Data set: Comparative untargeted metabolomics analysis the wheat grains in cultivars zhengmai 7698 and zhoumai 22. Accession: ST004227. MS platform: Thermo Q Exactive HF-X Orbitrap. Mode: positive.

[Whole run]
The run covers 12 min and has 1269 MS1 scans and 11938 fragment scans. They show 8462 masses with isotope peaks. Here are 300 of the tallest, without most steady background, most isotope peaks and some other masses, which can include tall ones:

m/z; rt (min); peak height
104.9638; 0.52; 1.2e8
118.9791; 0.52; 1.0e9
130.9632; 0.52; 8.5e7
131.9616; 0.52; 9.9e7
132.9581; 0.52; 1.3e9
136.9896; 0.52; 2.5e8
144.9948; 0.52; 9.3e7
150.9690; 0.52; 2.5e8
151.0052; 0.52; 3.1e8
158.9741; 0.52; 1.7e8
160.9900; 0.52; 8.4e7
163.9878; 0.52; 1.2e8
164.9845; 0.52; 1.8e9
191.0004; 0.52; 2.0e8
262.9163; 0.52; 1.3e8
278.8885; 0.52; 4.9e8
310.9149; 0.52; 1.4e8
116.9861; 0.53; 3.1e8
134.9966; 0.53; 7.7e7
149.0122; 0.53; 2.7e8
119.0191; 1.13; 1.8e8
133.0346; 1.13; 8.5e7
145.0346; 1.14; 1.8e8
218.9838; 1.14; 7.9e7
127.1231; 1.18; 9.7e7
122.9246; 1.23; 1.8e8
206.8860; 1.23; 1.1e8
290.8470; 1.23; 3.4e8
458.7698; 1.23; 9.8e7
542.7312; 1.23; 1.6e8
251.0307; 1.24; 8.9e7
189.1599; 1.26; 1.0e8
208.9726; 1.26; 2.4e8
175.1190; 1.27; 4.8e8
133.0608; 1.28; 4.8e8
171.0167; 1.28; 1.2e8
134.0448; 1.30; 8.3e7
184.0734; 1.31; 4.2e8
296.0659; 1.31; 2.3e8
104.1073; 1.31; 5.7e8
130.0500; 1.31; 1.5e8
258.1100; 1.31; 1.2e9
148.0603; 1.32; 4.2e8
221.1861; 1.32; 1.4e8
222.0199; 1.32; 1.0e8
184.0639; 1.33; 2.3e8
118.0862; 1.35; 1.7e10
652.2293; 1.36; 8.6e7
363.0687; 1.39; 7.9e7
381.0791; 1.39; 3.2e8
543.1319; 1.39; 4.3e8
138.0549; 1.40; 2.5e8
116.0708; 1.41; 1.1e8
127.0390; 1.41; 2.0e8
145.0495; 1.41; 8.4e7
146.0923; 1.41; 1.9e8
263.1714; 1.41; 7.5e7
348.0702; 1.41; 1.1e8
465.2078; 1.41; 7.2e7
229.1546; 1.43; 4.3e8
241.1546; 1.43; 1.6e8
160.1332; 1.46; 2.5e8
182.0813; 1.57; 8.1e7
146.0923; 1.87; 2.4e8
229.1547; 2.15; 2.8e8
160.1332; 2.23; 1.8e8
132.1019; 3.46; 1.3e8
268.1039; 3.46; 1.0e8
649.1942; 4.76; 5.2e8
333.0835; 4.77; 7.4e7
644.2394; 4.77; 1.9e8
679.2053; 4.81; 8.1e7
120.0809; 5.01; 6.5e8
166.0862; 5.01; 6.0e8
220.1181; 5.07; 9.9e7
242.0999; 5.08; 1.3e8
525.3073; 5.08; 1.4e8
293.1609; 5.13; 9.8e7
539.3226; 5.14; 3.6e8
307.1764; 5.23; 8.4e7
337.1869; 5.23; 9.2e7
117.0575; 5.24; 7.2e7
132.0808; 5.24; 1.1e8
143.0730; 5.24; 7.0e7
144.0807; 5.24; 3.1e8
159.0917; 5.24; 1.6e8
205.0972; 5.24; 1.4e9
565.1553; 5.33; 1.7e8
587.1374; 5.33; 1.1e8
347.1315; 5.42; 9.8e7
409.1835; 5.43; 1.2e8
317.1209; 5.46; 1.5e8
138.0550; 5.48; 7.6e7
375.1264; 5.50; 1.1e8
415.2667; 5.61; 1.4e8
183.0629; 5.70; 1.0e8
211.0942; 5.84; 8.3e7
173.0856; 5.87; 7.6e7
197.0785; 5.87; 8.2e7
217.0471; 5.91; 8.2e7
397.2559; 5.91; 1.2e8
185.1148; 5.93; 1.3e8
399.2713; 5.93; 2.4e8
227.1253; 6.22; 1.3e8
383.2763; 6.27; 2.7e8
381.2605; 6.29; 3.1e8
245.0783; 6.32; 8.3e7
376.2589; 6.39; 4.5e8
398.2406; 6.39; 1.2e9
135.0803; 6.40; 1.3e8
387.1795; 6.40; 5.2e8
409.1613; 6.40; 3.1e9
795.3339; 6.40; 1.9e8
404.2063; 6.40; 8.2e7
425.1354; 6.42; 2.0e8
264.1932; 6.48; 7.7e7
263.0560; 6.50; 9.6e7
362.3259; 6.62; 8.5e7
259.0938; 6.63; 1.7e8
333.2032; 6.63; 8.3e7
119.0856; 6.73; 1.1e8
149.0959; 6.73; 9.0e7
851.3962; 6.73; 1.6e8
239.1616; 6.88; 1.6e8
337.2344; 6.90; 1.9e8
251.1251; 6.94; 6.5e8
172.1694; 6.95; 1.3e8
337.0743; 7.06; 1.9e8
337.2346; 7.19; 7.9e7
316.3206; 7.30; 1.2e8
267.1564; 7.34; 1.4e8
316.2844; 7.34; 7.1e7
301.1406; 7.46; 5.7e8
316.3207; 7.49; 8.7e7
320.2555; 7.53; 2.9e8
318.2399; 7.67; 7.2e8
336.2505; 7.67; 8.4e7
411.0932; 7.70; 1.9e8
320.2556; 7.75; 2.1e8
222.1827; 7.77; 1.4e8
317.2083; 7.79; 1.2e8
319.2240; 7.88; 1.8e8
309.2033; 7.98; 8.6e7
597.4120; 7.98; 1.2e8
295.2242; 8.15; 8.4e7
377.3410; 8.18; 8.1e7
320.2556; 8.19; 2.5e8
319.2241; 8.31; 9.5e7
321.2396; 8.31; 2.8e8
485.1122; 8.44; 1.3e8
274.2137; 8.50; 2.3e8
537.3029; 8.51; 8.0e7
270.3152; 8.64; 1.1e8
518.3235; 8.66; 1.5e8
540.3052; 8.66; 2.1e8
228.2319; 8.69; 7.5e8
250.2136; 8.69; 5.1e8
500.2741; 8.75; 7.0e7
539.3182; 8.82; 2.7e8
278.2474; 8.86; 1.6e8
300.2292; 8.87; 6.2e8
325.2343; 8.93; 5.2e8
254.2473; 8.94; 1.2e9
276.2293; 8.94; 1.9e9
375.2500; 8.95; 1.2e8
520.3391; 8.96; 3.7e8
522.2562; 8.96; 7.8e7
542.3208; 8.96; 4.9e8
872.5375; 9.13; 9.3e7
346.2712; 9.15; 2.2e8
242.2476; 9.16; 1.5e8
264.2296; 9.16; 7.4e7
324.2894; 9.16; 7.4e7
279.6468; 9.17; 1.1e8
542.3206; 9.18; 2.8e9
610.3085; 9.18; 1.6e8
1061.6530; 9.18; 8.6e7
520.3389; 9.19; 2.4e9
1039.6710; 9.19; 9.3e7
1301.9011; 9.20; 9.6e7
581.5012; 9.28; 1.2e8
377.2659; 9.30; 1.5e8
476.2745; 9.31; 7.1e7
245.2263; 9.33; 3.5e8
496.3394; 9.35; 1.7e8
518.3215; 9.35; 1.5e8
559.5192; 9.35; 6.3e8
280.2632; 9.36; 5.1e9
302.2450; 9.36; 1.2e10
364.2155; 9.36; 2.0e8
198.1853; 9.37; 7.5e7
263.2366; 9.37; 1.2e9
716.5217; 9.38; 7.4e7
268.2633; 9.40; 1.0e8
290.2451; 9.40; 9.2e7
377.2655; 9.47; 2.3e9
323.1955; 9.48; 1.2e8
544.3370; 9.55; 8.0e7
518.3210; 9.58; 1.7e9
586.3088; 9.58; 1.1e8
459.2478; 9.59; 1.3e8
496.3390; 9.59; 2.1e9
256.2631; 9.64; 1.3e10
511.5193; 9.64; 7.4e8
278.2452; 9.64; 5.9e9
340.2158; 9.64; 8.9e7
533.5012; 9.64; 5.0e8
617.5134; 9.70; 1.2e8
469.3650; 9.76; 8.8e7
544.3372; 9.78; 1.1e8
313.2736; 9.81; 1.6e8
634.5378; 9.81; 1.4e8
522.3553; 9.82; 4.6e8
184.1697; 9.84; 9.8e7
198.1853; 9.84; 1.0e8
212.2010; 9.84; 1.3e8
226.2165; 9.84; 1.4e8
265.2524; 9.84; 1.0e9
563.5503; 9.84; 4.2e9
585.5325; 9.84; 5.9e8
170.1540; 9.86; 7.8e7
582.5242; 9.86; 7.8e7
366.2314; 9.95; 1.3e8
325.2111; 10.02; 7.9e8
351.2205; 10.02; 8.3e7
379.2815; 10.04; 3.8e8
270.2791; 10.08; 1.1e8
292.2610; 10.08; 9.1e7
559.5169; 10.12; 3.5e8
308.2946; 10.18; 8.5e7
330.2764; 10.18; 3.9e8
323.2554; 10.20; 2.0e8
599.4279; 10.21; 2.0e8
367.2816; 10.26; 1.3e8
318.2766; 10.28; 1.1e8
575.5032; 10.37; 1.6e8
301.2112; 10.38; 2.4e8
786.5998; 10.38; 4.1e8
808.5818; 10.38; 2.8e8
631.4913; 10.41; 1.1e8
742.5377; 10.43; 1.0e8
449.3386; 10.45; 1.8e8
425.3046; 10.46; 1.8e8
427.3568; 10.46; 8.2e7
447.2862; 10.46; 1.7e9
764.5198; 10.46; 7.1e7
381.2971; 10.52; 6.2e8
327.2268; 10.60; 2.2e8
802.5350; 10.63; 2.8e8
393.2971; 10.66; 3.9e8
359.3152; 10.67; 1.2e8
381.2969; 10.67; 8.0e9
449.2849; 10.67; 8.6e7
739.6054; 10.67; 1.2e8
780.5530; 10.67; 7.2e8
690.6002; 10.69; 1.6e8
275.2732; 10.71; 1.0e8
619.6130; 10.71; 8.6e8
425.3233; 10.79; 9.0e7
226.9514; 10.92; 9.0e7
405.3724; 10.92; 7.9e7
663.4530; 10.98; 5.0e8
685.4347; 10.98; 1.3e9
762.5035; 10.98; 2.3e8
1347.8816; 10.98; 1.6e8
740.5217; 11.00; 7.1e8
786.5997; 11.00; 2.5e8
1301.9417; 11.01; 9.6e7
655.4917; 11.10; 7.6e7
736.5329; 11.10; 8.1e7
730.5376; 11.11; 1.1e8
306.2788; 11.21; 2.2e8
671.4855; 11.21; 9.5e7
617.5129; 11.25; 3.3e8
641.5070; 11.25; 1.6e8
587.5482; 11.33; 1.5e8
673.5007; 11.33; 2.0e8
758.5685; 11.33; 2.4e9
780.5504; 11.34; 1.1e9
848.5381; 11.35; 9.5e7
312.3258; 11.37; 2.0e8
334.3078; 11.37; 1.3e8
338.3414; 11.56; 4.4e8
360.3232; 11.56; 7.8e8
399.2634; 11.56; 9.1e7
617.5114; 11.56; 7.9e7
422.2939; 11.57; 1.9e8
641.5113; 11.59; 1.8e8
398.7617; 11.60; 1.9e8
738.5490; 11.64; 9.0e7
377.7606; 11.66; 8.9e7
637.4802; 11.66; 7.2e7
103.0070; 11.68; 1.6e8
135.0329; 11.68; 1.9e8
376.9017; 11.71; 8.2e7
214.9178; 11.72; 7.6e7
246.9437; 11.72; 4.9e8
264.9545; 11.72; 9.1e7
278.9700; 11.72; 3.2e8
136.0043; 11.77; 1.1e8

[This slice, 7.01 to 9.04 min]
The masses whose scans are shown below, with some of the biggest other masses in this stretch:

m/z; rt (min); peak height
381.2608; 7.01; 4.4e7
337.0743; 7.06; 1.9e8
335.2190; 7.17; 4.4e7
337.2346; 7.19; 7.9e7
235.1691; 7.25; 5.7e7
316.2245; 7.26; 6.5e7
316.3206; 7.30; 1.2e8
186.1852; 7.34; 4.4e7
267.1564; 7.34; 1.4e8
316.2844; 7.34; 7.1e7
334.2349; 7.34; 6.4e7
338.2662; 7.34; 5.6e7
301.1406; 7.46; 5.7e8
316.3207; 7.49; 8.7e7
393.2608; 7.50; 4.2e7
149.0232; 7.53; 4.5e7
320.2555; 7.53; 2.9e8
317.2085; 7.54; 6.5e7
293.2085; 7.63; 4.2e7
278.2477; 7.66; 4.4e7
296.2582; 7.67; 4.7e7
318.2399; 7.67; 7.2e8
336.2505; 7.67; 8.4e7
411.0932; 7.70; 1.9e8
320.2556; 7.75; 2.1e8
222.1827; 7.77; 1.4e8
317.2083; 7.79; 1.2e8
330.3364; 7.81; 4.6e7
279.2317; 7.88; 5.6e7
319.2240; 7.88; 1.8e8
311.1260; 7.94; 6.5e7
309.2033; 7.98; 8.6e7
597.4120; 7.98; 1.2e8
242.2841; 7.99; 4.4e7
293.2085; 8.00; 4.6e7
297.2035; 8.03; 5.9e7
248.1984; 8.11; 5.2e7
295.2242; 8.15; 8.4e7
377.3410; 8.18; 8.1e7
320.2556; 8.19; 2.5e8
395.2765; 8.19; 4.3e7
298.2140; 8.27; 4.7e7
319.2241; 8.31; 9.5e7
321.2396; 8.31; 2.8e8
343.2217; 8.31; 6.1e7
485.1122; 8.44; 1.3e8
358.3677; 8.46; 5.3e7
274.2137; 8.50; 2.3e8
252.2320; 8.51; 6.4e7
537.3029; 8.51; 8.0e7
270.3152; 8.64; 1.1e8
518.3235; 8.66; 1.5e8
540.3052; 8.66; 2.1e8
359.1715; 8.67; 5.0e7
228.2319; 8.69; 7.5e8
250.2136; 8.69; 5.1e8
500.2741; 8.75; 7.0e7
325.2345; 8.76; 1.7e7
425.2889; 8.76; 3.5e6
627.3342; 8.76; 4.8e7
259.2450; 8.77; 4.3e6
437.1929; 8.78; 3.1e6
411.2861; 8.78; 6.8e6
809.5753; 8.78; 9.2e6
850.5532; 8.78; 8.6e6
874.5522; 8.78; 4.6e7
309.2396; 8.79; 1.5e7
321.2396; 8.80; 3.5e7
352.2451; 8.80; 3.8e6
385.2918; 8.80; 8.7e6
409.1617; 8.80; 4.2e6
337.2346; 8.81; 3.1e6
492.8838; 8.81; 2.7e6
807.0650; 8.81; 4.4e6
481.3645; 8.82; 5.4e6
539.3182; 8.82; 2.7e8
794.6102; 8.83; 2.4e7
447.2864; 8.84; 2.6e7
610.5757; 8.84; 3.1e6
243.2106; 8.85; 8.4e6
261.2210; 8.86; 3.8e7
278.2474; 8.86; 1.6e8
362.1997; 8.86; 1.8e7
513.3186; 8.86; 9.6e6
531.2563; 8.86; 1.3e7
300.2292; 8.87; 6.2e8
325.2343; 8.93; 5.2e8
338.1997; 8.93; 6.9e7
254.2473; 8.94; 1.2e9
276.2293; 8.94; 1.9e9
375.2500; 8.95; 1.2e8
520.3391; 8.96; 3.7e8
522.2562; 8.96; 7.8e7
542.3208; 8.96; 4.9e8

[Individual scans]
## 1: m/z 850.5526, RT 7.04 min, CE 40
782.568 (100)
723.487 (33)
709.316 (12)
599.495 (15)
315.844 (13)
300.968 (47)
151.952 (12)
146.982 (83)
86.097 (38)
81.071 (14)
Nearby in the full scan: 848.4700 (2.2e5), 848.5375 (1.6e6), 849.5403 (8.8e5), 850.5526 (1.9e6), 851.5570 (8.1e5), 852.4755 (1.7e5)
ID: By mass alone: 86.097 C5H12N+, 81.071 C6H9+.

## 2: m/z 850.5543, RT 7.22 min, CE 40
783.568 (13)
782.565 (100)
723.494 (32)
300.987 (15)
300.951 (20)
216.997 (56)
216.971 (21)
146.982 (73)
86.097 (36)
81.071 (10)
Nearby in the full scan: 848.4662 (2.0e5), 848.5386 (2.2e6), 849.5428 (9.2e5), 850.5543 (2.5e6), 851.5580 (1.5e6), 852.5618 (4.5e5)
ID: By mass alone: 86.097 C5H12N+, 81.071 C6H9+.

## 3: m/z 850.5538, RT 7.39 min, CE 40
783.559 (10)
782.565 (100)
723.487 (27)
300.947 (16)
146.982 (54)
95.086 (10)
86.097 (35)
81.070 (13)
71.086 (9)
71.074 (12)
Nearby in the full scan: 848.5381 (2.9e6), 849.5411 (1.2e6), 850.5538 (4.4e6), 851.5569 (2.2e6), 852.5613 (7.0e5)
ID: By mass alone: 95.086 C7H11+, 86.097 C5H12N+, 81.070 C6H9+, 71.086 C5H11+.

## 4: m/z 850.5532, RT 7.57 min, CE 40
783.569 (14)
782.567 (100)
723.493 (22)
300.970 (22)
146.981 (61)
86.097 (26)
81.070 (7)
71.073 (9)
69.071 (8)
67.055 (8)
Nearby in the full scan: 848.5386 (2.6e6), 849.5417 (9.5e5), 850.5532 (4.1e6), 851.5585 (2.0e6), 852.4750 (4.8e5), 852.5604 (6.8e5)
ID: By mass alone: 86.097 C5H12N+, 81.070 C6H9+, 69.071 C5H9+, 67.055 C5H7+.

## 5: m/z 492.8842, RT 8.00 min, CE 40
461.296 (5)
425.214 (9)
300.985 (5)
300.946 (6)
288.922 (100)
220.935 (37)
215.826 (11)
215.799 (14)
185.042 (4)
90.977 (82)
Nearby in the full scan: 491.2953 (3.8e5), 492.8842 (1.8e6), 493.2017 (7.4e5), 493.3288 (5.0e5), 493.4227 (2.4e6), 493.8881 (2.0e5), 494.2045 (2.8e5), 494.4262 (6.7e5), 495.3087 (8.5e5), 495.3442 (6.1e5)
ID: Reads as inorganic or metal-containing ion. The spectrum may be mixed.

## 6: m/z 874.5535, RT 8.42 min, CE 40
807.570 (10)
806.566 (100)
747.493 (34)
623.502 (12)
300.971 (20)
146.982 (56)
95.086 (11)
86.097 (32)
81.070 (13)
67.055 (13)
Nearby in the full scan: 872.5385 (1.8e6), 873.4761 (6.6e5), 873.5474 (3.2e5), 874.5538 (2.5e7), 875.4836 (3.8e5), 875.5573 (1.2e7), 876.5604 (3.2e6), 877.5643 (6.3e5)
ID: By mass alone: 95.086 C7H11+, 86.097 C5H12N+, 81.070 C6H9+, 67.055 C5H7+.

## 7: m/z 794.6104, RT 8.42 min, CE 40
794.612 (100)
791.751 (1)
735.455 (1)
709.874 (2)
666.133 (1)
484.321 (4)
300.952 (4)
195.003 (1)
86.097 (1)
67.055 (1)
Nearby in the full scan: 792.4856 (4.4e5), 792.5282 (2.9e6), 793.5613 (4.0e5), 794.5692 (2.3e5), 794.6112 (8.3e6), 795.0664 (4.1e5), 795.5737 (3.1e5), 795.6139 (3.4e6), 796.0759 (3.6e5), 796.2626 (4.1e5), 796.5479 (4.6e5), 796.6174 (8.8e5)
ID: By mass alone: 86.097 C5H12N+, 67.055 C5H7+.

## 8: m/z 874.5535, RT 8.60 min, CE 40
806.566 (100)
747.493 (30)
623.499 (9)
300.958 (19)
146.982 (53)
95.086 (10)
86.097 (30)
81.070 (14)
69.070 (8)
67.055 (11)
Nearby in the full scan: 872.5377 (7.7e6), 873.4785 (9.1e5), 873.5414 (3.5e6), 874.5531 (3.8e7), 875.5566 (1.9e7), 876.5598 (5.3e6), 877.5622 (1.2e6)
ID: By mass alone: 95.086 C7H11+, 86.097 C5H12N+, 81.070 C6H9+, 69.070 C5H9+, 67.055 C5H7+.

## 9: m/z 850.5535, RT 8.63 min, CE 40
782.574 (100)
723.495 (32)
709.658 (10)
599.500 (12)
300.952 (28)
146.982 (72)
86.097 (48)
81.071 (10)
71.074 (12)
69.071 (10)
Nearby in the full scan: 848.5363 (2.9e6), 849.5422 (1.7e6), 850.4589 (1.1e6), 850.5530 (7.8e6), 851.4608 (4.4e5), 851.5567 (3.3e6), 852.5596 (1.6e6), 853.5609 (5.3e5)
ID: By mass alone: 86.097 C5H12N+, 81.071 C6H9+, 69.071 C5H9+.

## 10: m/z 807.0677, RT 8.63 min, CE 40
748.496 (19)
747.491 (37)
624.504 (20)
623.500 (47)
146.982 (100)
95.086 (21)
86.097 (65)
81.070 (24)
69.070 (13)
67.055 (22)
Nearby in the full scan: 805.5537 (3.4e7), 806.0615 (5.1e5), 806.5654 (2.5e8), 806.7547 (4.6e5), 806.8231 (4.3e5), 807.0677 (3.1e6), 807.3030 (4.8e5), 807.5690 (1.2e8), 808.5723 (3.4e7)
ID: By mass alone: 95.086 C7H11+, 86.097 C5H12N+, 81.070 C6H9+, 69.070 C5H9+, 67.055 C5H7+. The spectrum may be mixed.

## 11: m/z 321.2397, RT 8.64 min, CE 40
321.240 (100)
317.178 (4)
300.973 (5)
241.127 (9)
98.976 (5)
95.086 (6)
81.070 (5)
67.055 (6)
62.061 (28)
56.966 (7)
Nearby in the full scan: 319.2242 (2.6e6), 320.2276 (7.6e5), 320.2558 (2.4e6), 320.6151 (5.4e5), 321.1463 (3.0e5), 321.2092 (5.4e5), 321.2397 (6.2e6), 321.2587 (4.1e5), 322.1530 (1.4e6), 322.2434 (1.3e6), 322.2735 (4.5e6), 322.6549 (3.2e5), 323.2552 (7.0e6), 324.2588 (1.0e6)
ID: Composition C18H34NaO3+; not identified further. May be an in-source fragment.

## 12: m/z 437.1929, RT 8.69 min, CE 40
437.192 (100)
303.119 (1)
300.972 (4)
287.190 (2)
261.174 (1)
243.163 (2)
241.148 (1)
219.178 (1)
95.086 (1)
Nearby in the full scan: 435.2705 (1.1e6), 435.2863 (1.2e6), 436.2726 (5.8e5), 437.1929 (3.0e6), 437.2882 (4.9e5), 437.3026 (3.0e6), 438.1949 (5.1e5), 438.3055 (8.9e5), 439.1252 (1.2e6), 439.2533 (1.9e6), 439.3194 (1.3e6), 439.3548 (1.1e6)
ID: Tentative composition C24H30NaO6+. This scan alone may not settle the call. The spectrum may be mixed.

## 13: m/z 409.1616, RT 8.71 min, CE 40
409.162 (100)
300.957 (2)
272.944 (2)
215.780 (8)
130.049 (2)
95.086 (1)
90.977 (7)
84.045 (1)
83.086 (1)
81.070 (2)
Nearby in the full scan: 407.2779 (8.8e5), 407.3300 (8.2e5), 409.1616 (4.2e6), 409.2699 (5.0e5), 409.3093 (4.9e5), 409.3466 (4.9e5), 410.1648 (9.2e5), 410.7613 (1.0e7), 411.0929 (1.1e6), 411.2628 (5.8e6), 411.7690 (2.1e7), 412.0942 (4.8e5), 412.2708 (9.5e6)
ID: Tentative composition C22H26NaO6+. This scan alone may not settle the call.

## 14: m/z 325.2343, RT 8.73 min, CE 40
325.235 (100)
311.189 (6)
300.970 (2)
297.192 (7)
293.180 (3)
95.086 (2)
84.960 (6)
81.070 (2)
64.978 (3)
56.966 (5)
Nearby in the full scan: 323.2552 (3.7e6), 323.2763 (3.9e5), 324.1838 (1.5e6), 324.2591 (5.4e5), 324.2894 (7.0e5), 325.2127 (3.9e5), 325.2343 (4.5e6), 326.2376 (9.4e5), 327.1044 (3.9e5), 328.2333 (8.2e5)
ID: By mass alone: 95.086 C7H11+, 81.070 C6H9+.

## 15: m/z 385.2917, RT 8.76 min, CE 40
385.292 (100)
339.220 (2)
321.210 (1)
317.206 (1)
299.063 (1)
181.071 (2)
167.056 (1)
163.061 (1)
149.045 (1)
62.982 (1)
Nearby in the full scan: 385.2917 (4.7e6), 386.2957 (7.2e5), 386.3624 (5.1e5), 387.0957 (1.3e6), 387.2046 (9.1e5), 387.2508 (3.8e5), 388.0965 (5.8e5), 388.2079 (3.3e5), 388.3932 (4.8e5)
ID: Unknown.

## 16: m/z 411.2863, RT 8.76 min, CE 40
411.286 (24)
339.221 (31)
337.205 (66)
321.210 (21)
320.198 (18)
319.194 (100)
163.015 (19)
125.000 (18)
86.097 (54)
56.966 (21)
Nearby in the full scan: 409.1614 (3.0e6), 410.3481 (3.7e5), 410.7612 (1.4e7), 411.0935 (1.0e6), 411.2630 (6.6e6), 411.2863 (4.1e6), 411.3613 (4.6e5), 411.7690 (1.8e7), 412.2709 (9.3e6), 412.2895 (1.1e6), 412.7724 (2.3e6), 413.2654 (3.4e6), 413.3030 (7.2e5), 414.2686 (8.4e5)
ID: By mass alone: 86.097 C5H12N+. The spectrum may be mixed.

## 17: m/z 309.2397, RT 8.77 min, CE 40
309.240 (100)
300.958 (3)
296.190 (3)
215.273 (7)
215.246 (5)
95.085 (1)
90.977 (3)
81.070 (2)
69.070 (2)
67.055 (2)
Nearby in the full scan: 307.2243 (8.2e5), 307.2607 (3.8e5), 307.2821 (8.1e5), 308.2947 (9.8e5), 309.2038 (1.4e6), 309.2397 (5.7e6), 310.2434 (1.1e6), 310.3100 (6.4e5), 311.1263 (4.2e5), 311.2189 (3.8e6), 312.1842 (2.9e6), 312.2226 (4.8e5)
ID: By mass alone: 95.085 C7H11+, 81.070 C6H9+, 69.070 C5H9+, 67.055 C5H7+.

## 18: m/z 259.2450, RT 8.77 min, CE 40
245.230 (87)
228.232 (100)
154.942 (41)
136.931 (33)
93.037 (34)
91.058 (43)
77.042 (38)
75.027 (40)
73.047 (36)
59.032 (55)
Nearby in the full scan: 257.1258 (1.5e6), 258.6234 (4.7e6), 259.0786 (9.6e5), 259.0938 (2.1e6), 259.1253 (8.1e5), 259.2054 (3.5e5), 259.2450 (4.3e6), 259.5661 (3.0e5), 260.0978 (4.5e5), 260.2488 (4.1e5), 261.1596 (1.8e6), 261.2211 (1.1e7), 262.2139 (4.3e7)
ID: Unknown. The spectrum may be mixed.

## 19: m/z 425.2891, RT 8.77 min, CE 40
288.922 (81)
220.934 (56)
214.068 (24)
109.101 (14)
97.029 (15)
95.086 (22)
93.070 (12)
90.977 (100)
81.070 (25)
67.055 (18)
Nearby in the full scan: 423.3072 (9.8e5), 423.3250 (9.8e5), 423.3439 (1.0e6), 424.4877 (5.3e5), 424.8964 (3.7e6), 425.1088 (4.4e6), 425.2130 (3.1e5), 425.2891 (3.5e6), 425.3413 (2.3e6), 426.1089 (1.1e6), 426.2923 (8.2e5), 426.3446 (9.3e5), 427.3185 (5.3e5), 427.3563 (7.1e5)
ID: By mass alone: 109.101 C8H13+, 97.029 C5H5O2+, 95.086 C7H11+, 93.070 C7H9+, 81.070 C6H9+, 67.055 C5H7+. The spectrum may be mixed.

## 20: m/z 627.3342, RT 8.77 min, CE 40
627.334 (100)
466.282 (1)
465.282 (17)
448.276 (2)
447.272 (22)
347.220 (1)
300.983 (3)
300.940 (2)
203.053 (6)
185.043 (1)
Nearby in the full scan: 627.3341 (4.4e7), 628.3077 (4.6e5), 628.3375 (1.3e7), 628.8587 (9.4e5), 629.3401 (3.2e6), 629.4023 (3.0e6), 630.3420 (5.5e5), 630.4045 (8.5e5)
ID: Ion C30H52NaO12+, likely [M+Na]+ of C30H52O12; structure open.
Peaks:
  203.053 = C6H12NaO6+
  447.272 = C24H40NaO6+
  465.282 = C24H42NaO7+
  627.334 = precursor
Chance of each structure for C30H52O12 [M+Na]+:
  CCCCCC=CCC=CCCCCCCCC(=O)OCC1(OC2OC(CO)C(O)C(O)C2O)OC(CO)C(O)C1O (0.17)
  CCCCCC=CCC=CCCCCCCCC(=O)OCC1OC(CO)(OC2OC(CO)C(O)C(O)C2O)C(O)C1O (0.05)
  CCCCCC=CCC=CCCCCCCCC(=O)C1(O)C(O)C(CO)OC(OC2(CO)OC(CO)C(O)C2O)C1O (0.04)
  CCCCCC=CCC=CCCCCCCCC(=O)OCC1OC(OC2(CO)OC(CO)C(O)C2O)C(O)C(O)C1O (0.04)
  CCCCCC=CCC=CCCCCCCCC(=O)OC1C(O)C(CO)OC1(CO)OC1OC(CO)C(O)C(O)C1O (0.03)
  something else (0.67)

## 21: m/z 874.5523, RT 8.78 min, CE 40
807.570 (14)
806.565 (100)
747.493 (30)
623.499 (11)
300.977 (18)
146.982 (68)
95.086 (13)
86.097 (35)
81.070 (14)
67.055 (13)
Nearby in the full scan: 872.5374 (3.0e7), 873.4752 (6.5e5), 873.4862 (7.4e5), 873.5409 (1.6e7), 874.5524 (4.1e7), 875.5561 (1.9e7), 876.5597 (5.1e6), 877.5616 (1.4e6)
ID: By mass alone: 95.086 C7H11+, 86.097 C5H12N+, 81.070 C6H9+, 67.055 C5H7+.

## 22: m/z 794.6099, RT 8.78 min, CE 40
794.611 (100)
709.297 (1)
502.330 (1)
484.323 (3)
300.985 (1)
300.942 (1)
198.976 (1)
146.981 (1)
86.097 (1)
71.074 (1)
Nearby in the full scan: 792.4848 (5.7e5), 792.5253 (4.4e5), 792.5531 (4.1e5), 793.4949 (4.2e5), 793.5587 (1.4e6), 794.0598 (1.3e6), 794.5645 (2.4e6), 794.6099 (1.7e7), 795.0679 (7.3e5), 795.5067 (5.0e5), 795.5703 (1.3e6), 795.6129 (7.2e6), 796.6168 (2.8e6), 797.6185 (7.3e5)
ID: By mass alone: 86.097 C5H12N+.

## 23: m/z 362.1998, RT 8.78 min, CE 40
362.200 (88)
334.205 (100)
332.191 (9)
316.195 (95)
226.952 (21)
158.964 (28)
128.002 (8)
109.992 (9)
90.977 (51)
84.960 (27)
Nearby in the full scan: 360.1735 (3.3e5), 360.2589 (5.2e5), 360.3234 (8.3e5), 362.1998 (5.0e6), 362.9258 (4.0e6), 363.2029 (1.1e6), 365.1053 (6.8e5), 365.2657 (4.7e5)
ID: Reads as calcium adduct ion (CaC16H35N2O2Cl+).

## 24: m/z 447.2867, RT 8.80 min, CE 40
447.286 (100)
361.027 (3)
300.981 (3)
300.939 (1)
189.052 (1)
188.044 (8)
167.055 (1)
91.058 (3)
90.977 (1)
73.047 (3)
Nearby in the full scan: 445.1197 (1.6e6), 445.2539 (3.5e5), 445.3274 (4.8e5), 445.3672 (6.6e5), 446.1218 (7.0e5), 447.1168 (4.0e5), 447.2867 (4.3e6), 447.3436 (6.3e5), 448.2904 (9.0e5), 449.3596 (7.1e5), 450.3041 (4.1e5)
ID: Tentative composition C28H40NaO3+.

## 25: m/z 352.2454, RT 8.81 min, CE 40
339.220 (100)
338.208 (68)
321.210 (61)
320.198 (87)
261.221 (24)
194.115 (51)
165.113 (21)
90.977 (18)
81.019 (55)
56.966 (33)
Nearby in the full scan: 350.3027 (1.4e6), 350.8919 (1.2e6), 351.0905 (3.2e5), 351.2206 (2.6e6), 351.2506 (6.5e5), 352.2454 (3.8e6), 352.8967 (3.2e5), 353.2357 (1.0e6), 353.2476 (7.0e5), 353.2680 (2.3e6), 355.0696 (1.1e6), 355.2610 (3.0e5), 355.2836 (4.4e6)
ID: No annotation.

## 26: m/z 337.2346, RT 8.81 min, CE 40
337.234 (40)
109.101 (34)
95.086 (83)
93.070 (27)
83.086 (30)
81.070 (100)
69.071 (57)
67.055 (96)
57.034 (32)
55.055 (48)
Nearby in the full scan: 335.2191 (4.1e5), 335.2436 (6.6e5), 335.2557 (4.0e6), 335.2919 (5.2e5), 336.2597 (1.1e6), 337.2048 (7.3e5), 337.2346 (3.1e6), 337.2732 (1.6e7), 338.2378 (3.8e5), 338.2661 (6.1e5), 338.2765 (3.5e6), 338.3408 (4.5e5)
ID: Tentative composition C18H34NaO4+. The spectrum may be mixed.
Peaks:
  55.055 = C4H7+
  57.034 = C3H5O+
  67.055 = C5H7+
  69.071 = C5H9+
  81.070 = C6H9+
  83.086 = C6H11+
  93.070 = C7H9+
  95.086 = C7H11+
  109.101 = C8H13+
  337.234 = precursor

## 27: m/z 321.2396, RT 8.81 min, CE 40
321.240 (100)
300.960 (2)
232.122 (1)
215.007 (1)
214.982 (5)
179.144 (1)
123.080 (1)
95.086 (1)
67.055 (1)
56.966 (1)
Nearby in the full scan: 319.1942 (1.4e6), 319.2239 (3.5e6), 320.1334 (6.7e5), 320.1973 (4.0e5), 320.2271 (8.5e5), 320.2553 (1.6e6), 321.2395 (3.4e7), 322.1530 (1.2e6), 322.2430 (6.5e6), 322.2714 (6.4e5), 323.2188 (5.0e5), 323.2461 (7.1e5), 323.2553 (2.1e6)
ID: Tentative composition C18H34NaO3+. May be an in-source fragment.

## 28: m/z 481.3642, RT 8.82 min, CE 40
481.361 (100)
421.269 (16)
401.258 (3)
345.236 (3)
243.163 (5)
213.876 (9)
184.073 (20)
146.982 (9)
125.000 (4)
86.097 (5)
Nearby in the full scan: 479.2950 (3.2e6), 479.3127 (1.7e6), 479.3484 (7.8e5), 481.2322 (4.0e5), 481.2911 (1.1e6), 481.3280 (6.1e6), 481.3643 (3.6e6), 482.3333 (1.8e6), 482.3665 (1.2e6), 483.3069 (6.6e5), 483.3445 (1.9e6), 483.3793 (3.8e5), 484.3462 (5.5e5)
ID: By mass alone: 86.097 C5H12N+. The spectrum may be mixed.

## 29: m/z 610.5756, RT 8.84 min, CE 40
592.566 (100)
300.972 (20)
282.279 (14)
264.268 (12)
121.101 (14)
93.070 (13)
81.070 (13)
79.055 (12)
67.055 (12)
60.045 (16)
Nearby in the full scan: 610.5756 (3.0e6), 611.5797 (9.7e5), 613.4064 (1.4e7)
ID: [M+H]+ of Cer 38:1;O3, C38H75NO4.
Peaks:
  60.045 = C2H6NO+
  67.055 = C5H7+
  79.055 = C6H7+
  81.070 = C6H9+
  93.070 = C7H9+
  121.101 = C9H13+
  264.268 = C18H34N+
  282.279 = C18H36NO+
  592.566 = C38H74NO3+ loss of H2O

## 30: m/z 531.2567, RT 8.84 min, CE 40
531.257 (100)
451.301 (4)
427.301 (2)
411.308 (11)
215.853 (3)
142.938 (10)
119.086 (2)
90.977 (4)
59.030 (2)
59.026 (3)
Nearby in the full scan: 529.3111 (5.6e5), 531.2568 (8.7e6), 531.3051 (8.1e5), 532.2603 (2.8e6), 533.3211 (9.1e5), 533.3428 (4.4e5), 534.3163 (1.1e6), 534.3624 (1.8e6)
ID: Losses from the precursor: SO3 to 451.301. By mass alone: 119.086 C9H11+.

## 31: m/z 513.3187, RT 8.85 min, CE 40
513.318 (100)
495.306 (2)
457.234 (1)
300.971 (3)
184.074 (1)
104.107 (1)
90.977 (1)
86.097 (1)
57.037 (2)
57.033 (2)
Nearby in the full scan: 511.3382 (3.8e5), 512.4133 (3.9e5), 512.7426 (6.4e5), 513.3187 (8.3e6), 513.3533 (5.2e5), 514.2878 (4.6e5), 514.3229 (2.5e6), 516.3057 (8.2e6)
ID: By mass alone: 104.107 C5H14NO+, 86.097 C5H12N+, 57.033 C3H5O+.

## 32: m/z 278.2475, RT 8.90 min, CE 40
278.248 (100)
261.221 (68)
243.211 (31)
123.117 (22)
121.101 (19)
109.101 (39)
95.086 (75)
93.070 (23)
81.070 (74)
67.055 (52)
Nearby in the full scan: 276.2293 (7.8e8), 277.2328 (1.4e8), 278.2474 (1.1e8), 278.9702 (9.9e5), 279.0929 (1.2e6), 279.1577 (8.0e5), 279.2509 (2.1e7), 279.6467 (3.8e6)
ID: Composition C18H32NO+; not identified further.
Peaks:
  67.055 = C5H7+
  81.070 = C6H9+
  93.070 = C7H9+
  95.086 = C7H11+
  109.101 = C8H13+
  121.101 = C9H13+
  123.117 = C9H15+
  243.211 = C18H27+ loss of H2O + NH3
  261.221 = C18H29O+ loss of NH3
  278.248 = precursor

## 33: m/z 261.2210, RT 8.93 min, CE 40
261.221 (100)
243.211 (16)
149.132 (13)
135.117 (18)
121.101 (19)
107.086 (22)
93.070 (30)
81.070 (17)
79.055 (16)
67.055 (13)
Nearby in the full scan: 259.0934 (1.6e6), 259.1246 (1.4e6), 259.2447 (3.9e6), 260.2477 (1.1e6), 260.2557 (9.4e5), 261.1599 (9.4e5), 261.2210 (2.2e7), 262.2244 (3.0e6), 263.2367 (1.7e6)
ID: Appears at about the same time as scan 32, whose fragments include this mass, so it may be a piece formed before the scan. Going by this scan only: Composition C18H29O+; not identified further.
Peaks:
  67.055 = C5H7+
  79.055 = C6H7+
  81.070 = C6H9+
  93.070 = C7H9+
  107.086 = C8H11+
  121.101 = C9H13+
  135.117 = C10H15+
  149.132 = C11H17+
  243.211 = C18H27+ loss of H2O
  261.221 = precursor

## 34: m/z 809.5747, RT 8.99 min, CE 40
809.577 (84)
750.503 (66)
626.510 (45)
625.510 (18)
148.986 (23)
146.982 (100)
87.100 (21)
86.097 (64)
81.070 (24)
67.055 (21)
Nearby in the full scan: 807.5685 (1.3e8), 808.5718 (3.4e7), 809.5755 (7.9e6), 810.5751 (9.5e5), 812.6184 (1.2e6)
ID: Losses from the precursor: C3H9N to 750.503. By mass alone: 86.097 C5H12N+, 81.070 C6H9+, 67.055 C5H7+. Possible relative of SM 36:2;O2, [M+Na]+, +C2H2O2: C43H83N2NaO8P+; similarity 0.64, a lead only.

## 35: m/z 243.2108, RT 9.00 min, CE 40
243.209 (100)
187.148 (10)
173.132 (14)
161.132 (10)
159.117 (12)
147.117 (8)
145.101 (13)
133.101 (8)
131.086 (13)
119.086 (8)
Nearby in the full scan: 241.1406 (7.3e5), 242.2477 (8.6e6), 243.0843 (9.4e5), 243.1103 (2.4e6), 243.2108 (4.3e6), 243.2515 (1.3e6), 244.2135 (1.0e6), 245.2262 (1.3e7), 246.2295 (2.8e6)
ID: Elutes with scan 32, which has this ion among its fragments, so it may be a piece broken off in the ion source. Without that clue: Losses from the precursor: C4H8 to 187.148. By mass alone: 173.132 C13H17+, 161.132 C12H17+, 159.117 C12H15+, 147.117 C11H15+, 145.101 C11H13+, 133.101 C10H13+, 131.086 C10H11+, 119.086 C9H11+. The spectrum may be mixed.

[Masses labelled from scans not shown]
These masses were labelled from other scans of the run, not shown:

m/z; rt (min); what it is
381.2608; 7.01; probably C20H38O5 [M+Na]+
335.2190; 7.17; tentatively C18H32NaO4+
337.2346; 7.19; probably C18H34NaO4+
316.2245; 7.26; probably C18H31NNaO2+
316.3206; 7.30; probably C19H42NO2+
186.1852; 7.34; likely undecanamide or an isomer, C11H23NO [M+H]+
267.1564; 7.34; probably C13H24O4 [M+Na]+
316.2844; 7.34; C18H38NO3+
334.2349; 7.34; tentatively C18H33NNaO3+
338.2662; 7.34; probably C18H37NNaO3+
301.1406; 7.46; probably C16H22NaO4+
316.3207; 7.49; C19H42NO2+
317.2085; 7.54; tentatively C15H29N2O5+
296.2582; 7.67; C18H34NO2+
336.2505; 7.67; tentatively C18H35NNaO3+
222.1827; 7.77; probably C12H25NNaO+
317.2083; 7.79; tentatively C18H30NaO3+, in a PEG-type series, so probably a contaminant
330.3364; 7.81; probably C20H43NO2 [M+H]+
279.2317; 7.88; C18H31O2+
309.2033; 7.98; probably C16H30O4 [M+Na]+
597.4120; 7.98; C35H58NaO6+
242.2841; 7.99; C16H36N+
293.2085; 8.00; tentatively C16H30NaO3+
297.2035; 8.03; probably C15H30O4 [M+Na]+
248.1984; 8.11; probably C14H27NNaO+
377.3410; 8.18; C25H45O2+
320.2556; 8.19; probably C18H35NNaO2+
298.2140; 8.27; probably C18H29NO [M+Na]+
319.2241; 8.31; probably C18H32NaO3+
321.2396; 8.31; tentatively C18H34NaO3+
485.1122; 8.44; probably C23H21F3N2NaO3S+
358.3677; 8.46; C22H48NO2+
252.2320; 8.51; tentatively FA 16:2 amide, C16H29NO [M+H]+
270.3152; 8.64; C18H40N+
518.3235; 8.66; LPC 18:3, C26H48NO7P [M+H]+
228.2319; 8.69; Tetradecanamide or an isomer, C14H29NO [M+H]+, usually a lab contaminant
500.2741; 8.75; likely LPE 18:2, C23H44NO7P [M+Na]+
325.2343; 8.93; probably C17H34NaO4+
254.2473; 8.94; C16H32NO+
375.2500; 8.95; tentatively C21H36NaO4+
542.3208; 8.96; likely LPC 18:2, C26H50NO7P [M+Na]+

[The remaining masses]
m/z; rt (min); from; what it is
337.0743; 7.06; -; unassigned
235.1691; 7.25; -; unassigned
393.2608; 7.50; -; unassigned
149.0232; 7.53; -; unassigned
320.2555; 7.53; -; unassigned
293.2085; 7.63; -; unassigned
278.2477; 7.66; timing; probably [M+H-H2O]+ of the molecule that gives 296.2582 (C18H33NO2)
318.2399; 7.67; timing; probably [M+Na]+ of the molecule that gives 296.2582 (C18H33NO2)
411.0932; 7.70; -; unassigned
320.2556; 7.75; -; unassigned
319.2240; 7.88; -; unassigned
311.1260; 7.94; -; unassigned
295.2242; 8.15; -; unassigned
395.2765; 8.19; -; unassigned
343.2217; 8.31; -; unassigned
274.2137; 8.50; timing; probably [M+Na]+ of the molecule that gives 252.2320 (tentatively FA 16:2 amide)
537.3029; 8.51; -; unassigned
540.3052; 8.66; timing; probably [M+Na]+ of the molecule that gives 518.3235 (LPC 18:3)
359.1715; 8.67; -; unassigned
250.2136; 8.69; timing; probably [M+Na]+ of the molecule that gives 228.2319 (Tetradecanamide or an isomer), usually a lab contaminant
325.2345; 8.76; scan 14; unassigned
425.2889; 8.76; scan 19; unassigned
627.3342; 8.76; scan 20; probably C30H52O12 [M+Na]+
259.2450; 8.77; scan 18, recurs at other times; unassigned (perhaps background, or a peak's tail)
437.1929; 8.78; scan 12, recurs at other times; tentatively C24H30NaO6+ (the spectrum may be mixed) (perhaps background, or a peak's tail)
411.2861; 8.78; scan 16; unassigned
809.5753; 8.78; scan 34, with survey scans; probably an isotope peak of 806.5644
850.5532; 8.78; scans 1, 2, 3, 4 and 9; unassigned
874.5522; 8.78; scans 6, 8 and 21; unassigned
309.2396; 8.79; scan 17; unassigned
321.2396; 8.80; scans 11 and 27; probably C18H34NaO3+
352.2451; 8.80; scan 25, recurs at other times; unassigned (perhaps background, or a peak's tail)
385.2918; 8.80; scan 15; unassigned
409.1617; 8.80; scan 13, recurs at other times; tentatively C22H26NaO6+ (perhaps background, or a peak's tail)
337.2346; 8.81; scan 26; tentatively C18H34NaO4+ (the spectrum may be mixed)
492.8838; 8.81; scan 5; probably an inorganic or metal-containing ion
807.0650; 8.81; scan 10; unassigned
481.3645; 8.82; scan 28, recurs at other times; unassigned (perhaps background, or a peak's tail)
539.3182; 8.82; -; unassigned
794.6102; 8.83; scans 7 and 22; unassigned
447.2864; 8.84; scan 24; tentatively C28H40NaO3+
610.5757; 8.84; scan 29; Cer 38:1;O3, C38H75NO4 [M+H]+
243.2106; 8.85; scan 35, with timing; probably an in-source fragment of the molecule that gives 278.2474 (C18H32NO+)
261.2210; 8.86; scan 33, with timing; C18H29O+, probably an in-source fragment of the molecule that gives 278.2474 (C18H32NO+)
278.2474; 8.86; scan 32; C18H32NO+
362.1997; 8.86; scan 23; probably a calcium adduct ion
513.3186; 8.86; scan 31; unassigned
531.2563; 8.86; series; likely an ethoxylated polymer, one of a series with steps of C2H4O
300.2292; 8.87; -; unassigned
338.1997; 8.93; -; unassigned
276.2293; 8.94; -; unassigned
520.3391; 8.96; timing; probably [M+H]+ of the molecule that gives 542.3208 (likely LPC 18:2)
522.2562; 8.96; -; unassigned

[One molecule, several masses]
- At 7.67 min, 3 masses probably come from one molecule, C18H33NO2: 296.2582 [M+H]+, 318.2399 [M+Na]+ and 278.2477 [M+H-H2O]+.
- At 8.51 min, 2 masses probably come from one molecule, tentatively FA 16:2 amide (C16H29NO): 252.2320 [M+H]+ and 274.2137 [M+Na]+.
- At 8.66 min, 2 masses probably come from one molecule, LPC 18:3 (C26H48NO7P): 518.3235 [M+H]+ and 540.3052 [M+Na]+.
- At 8.69 min, 2 masses probably come from one molecule, Tetradecanamide or an isomer (C14H29NO), usually a lab contaminant: 228.2319 [M+H]+ and 250.2136 [M+Na]+.
- At 8.96 min, 2 masses probably come from one molecule, likely LPC 18:2 (C26H50NO7P): 542.3208 [M+Na]+ and 520.3391 [M+H]+.